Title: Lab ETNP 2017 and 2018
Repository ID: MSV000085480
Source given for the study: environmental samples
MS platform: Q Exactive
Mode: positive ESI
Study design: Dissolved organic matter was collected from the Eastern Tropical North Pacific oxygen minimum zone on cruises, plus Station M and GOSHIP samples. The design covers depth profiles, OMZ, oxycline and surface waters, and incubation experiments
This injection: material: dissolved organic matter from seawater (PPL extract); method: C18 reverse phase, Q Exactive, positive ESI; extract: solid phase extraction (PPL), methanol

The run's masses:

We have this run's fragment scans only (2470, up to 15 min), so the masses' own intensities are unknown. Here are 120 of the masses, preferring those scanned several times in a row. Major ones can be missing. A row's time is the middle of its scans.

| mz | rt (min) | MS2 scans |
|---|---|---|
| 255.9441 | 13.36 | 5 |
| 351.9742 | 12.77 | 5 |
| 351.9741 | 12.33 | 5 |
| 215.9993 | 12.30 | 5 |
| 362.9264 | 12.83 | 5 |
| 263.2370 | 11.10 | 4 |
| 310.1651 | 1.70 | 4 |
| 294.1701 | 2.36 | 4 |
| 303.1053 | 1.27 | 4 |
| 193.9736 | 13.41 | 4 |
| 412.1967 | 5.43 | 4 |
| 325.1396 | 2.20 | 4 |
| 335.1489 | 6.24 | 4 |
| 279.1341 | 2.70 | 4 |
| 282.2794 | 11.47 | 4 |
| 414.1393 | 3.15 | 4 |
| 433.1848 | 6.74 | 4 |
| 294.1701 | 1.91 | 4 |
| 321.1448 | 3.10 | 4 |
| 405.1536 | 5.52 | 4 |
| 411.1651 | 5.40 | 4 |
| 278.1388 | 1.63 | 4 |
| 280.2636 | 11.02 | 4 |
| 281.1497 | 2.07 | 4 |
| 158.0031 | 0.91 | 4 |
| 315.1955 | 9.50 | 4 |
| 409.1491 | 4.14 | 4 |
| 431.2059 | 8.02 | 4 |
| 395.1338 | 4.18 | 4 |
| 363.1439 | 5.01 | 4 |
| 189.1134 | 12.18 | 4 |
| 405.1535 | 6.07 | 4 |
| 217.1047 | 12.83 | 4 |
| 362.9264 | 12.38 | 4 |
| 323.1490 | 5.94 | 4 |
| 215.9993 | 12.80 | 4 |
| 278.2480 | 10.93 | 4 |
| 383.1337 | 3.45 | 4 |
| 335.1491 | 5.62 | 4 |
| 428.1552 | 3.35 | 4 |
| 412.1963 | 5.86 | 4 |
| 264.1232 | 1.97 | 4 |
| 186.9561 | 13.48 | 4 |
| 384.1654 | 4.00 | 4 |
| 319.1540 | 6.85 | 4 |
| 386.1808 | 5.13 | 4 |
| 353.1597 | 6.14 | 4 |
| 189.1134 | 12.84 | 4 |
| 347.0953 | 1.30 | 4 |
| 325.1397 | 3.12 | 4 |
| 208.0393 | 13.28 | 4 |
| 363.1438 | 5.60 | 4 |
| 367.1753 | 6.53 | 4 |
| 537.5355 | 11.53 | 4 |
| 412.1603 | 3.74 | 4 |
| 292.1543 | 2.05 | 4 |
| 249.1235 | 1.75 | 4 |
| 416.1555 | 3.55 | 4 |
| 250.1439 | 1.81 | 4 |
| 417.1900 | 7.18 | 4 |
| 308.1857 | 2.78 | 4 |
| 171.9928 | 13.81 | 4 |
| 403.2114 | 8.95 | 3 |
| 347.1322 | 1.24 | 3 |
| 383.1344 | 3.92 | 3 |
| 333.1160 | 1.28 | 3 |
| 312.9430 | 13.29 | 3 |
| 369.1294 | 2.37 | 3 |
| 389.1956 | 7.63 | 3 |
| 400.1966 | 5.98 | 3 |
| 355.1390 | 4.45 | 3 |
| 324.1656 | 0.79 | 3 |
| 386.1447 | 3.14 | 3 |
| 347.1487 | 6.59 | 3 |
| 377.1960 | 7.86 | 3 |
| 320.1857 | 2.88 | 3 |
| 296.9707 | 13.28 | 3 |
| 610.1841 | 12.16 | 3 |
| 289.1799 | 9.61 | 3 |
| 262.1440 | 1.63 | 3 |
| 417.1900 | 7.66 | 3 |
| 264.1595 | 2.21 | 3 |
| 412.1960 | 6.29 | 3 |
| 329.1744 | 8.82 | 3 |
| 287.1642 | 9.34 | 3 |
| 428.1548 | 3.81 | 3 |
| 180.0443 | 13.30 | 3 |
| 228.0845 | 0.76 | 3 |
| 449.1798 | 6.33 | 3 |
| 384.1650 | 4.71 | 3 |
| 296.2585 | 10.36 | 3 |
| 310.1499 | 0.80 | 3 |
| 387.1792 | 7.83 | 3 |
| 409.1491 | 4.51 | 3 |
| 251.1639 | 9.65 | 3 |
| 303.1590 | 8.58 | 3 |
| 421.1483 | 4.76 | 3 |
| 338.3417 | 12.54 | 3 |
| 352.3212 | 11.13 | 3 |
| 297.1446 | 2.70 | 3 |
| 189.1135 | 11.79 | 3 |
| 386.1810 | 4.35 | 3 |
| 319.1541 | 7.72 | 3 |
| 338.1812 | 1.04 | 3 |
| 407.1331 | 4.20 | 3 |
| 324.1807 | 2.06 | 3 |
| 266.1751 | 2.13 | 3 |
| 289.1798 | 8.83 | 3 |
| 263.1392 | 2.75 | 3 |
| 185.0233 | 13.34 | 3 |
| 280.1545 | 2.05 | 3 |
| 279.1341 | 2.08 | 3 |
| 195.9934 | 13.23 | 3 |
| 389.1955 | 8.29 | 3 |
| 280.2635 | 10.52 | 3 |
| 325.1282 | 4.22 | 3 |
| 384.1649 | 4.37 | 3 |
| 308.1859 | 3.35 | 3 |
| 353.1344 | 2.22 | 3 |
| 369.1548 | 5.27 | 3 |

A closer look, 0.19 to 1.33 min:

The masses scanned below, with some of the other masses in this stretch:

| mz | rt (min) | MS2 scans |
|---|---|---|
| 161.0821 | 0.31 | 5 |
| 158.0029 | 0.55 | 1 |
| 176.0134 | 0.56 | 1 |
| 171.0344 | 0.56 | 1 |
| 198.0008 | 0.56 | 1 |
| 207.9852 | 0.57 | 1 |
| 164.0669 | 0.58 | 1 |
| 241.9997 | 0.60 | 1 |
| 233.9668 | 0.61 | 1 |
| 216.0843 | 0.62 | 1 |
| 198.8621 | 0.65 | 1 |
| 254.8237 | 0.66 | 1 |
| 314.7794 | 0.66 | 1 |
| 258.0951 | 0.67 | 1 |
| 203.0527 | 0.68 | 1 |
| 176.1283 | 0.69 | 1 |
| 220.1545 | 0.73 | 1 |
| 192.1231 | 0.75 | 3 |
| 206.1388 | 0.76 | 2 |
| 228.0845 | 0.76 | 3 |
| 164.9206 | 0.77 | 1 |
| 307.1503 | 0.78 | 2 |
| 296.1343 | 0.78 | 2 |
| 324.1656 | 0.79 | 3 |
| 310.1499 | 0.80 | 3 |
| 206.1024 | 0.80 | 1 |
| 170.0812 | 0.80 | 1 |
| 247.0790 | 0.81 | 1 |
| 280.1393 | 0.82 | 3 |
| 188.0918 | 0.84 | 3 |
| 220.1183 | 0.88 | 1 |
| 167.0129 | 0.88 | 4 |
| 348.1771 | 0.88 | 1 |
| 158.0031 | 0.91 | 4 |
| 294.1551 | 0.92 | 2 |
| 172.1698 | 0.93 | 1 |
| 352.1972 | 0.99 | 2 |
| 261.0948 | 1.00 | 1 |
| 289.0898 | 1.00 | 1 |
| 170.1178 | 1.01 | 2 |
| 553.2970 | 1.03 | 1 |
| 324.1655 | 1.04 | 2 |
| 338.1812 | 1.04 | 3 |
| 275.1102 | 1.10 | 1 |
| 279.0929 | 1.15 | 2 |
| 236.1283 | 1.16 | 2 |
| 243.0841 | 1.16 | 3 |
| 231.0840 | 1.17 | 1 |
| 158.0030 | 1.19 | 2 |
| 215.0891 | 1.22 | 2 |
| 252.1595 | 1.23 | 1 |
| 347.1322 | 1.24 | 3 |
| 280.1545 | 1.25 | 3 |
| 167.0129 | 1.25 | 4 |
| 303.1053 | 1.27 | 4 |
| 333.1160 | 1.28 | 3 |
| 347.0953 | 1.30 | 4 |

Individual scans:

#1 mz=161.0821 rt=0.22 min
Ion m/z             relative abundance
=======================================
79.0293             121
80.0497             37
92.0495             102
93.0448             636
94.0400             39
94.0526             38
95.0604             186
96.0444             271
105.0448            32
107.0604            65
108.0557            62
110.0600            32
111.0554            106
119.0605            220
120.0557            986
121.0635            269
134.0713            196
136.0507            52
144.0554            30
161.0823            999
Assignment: Assigned product ions: 134.0713 C7H8N3+, 120.0557 C6H6N3+, 119.0605 C7H7N2+, 95.0604 C5H7N2+, 93.0448 C5H5N2+, 79.0293 C4H3N2+. Ion formula C8H9N4+; adduct and structure open. Estimated probability 1.00.

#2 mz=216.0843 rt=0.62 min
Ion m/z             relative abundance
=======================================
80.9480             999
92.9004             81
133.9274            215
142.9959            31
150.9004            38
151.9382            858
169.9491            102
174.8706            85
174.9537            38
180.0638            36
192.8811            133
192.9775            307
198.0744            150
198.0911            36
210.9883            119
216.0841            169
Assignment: Mass differences fit H2O to 198.0744. Ion formula C7H15NNaO5+; adduct and structure open. This ion alone may not settle the call. Much of the strong signal is not assigned to this ion.

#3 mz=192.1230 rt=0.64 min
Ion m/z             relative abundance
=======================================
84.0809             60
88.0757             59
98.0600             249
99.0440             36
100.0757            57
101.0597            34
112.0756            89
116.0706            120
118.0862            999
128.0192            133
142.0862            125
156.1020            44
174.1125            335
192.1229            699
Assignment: Peaks explained: 174.1125 C8H16NO3+, 118.0862 C5H12NO2+, 98.0600 C5H8NO+. C8H18NO4+; most likely C8H17NO4 as [M+H]+. No structure assigned. Estimated probability 0.92.

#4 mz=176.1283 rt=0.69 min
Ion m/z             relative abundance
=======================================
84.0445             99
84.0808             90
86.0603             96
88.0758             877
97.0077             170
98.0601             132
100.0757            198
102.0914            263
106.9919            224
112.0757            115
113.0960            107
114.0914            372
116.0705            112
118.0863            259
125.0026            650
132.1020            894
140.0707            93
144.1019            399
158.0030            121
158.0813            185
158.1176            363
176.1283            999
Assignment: Ion formula C8H18NO3+; adduct and structure open. Estimated probability 1.00.

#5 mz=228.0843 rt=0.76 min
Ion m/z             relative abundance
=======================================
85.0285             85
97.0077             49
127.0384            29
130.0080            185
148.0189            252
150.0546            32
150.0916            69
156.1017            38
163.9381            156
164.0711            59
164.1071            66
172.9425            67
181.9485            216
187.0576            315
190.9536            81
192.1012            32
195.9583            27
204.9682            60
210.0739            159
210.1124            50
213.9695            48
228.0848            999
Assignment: Mass differences fit H2O to 210.0739. Ion formula probably C8H15NNaO5+. A better scan would help confirm this.

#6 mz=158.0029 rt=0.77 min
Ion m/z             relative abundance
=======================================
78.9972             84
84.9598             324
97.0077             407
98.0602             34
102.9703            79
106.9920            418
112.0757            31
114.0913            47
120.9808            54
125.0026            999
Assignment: Reads as calcium adduct ion (CaC6H4N3+). Estimated probability 0.67.

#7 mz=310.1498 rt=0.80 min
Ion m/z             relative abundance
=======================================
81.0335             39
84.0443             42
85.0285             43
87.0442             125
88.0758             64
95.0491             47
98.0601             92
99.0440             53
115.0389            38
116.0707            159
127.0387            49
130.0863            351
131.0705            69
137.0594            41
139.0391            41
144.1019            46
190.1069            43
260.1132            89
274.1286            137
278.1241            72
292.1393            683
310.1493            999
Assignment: Assigned product ions: 292.1393 C12H22NO7+, 274.1286 C12H20NO6+, 130.0863 C6H12NO2+, 116.0707 C5H10NO2+. C12H24NO8+; most likely C12H23NO8 as [M+H]+. No structure assigned. Estimated probability 0.97.

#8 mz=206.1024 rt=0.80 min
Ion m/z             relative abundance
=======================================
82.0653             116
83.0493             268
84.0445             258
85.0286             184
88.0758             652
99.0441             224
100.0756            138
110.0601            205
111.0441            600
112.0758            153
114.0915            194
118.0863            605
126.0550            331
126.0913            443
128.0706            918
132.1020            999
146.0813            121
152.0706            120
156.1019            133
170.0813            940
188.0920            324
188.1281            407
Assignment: C8H16NO5+; most likely C8H15NO5 as [M+H]+. No structure assigned. Estimated probability 0.93.

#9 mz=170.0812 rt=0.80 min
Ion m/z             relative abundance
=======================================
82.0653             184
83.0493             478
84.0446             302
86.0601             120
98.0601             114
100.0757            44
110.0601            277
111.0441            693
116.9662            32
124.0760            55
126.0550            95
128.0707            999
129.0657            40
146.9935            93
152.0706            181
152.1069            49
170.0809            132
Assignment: Elutes with scan 8, and the two masses fit one molecule, C8H15NO5, as [M+H]+ there and [M+H-2H2O]+ here. The ion is then C8H12NO3+.

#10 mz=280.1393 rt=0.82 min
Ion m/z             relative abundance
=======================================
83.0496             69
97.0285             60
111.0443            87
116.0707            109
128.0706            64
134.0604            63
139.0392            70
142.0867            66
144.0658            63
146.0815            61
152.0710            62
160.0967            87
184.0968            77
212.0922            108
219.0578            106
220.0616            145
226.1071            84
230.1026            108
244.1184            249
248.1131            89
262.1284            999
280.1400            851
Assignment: Ion formula C11H22NO7+; adduct and structure open. Estimated probability 0.96.

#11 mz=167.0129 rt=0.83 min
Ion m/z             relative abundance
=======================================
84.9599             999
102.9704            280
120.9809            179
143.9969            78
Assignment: Likely inorganic or metal-containing ion. Estimated probability 0.80.

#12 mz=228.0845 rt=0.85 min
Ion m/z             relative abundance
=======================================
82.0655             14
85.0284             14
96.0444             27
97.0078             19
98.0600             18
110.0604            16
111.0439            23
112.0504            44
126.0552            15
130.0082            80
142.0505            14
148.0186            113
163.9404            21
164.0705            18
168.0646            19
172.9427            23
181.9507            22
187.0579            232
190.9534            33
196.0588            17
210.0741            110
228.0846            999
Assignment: Comes out with scan 8, and together they fit one molecule, C8H15NO5, as [M+H]+ there and [M+Na]+ here. The ion is then C8H15NNaO5+.

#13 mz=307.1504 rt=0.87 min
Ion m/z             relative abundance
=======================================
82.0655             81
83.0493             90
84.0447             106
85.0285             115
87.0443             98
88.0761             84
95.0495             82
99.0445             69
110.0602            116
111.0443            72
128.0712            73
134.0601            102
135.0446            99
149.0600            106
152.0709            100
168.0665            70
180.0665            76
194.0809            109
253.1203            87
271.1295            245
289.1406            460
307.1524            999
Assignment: Mass differences fit H2O to 289.1406, 2 H2O to 271.1295. Small ions: 110.0602 C6H8NO+, 87.0443 C4H7O2+, 85.0285 C4H5O2+, 84.0447 C4H6NO+, 83.0493 C5H7O+. Possible markers: 84.0447 (glutamate or glutamine fragment). Tentative formulas, best first: C12H23N2O7+, score 0.87. If right, neutral C12H22N2O7, [M+H]+.

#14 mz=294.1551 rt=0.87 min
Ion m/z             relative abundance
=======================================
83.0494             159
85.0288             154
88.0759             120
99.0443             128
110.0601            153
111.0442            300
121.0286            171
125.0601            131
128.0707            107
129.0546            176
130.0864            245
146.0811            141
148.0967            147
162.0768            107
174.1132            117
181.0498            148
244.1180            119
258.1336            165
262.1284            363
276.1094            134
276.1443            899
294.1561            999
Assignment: Peaks explained: 276.1443 C12H22NO6+, 262.1284 C11H20NO6+. C12H24NO7+; most likely C12H23NO7 as [M+H]+. No structure assigned. Estimated probability 0.96.

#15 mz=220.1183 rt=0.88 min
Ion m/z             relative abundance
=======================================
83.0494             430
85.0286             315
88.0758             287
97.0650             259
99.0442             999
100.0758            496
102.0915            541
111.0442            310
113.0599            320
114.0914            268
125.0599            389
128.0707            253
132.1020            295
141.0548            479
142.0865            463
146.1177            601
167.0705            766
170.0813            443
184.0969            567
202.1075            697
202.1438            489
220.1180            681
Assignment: C9H18NO5+; most likely C9H17NO5 as [M+H]+. No structure assigned. Estimated probability 0.85.

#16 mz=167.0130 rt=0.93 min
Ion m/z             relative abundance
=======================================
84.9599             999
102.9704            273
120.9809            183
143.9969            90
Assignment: Likely inorganic or metal-containing ion. Estimated probability 0.80.

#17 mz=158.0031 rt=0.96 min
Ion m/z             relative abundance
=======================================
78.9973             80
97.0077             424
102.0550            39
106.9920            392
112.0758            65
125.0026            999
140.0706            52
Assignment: Not annotated.

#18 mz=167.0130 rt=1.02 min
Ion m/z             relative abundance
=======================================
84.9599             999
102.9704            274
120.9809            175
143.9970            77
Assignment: Likely inorganic or metal-containing ion. Estimated probability 0.80.

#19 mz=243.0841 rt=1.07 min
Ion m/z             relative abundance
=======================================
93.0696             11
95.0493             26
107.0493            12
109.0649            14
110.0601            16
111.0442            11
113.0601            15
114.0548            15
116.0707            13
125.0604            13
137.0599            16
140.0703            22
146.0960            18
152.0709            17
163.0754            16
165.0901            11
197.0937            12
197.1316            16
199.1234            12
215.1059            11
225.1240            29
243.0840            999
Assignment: Ion formula probably C9H16NaO6+. This ion alone may not settle the call.

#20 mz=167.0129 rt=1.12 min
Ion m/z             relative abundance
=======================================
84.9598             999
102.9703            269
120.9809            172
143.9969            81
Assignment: Likely inorganic or metal-containing ion. Estimated probability 0.80.

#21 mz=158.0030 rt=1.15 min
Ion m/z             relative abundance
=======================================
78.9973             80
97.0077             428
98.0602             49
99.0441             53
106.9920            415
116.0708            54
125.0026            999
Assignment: No annotation.

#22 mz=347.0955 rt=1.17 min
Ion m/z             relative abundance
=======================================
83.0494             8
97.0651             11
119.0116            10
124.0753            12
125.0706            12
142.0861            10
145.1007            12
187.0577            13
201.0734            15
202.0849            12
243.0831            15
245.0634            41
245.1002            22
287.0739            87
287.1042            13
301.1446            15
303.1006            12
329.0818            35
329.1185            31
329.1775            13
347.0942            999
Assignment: Mass differences fit C2H4O2 to 287.0739. Ion formula probably C12H20NaO10+. A better scan would help confirm this. Estimated probability 0.85.

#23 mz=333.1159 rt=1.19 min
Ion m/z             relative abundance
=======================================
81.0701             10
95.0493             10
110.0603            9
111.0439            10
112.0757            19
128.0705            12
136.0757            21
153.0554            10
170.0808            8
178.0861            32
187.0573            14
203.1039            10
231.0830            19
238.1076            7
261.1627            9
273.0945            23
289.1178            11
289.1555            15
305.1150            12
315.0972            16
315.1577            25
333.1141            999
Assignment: Mass differences fit C2H4O2 to 273.0945, C6H10O4 to 187.0573. Ion formula probably C12H22NaO9+. A better scan would help confirm this.

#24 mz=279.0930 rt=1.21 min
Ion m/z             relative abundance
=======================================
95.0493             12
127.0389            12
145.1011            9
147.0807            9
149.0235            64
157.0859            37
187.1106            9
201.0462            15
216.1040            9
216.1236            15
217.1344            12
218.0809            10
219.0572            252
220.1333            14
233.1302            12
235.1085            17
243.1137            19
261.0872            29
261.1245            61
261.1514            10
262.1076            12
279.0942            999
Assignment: Ion formula C18H16OP+; adduct and structure open.

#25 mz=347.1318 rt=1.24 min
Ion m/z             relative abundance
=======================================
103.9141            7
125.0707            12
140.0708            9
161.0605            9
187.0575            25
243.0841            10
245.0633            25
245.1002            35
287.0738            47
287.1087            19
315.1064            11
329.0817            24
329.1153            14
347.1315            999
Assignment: Mass differences fit CH4O to 315.1064. Ion formula probably C13H24NaO9+. A better scan would help confirm this. Estimated probability 0.71.

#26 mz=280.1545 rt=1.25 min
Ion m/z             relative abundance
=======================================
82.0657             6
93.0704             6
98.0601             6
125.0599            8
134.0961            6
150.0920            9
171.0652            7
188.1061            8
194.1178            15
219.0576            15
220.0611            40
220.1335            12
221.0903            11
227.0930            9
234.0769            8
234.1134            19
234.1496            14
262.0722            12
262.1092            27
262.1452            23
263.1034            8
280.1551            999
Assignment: Mass differences fit H2O to 262.1452, CH2O2 to 234.1496, C2H6O to 234.1134, C2H4O2 to 220.1335. Fragment formulas: 234.1496 C14H20NO2+, 234.1134 C13H16NO3+, 220.1335 C13H18NO2+, 194.1178 C11H16NO2+. Ion formula probably C15H22NO4+.

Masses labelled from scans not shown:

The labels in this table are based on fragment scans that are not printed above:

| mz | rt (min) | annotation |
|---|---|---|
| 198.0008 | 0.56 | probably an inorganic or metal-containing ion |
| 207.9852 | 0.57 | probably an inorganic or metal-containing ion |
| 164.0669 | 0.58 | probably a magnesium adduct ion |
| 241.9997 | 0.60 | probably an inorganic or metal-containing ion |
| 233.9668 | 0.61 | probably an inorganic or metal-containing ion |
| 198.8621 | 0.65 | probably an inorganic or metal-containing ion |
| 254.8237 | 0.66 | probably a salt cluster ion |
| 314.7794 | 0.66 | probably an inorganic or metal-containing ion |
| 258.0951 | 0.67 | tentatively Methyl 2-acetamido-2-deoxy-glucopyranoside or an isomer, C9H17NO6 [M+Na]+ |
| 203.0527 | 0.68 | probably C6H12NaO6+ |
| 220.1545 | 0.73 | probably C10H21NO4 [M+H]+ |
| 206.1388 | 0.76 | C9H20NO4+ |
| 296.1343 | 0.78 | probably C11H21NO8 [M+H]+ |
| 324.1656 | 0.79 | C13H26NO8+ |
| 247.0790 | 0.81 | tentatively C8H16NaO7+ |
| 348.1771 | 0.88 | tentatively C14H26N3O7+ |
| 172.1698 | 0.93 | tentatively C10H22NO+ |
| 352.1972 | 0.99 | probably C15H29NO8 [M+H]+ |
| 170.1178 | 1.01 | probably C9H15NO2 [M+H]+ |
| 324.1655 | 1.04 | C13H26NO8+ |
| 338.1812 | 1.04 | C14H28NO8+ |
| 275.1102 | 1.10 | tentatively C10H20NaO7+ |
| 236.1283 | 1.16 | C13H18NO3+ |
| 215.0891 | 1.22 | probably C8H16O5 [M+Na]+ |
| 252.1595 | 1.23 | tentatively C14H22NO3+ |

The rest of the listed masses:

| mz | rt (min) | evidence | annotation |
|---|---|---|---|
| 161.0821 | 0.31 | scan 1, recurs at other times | C8H9N4+ (perhaps background, or a peak's tail) |
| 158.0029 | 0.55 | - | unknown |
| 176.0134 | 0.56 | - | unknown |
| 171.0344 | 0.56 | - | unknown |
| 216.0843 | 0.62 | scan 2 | probably C7H15NNaO5+ (the spectrum may be mixed) |
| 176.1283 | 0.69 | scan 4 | C8H18NO3+ |
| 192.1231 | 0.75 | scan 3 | probably C8H17NO4 [M+H]+ |
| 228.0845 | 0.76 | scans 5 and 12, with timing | probably [M+Na]+ of the molecule that gives 206.1024 (C8H15NO5) |
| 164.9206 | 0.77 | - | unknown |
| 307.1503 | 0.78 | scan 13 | unknown |
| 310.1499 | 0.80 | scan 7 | probably C12H23NO8 [M+H]+ |
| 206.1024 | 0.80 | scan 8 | probably C8H15NO5 [M+H]+ |
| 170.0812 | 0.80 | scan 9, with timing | probably [M+H-2H2O]+ of the molecule that gives 206.1024 (C8H15NO5) |
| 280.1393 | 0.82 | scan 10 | C11H22NO7+ |
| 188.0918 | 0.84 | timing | probably [M+H-H2O]+ of the molecule that gives 206.1024 (C8H15NO5) |
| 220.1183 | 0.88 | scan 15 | probably C9H17NO5 [M+H]+ |
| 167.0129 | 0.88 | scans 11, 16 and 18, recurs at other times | probably an inorganic or metal-containing ion (perhaps background, or a peak's tail) |
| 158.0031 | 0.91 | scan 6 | probably a calcium adduct ion |
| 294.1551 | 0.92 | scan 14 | probably C12H23NO7 [M+H]+ |
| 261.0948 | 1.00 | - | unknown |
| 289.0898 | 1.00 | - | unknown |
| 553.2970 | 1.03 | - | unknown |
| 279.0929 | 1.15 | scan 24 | probably C18H16OP+ |
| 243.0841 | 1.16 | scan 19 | tentatively C9H16NaO6+ |
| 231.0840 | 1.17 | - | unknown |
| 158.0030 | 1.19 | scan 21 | unknown |
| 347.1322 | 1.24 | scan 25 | tentatively C13H24NaO9+ |
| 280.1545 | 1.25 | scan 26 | tentatively C15H22NO4+ |
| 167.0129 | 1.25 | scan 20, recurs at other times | probably an inorganic or metal-containing ion (perhaps background, or a peak's tail) |
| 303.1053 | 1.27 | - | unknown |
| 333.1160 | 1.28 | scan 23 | tentatively C12H22NaO9+ |
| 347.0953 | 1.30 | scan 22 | tentatively C12H20NaO10+ |

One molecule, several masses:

- At 0.80 min, 4 masses probably come from one molecule, C8H15NO5: 206.1024 [M+H]+, 228.0845 [M+Na]+, 188.0918 [M+H-H2O]+ and 170.0812 [M+H-2H2O]+.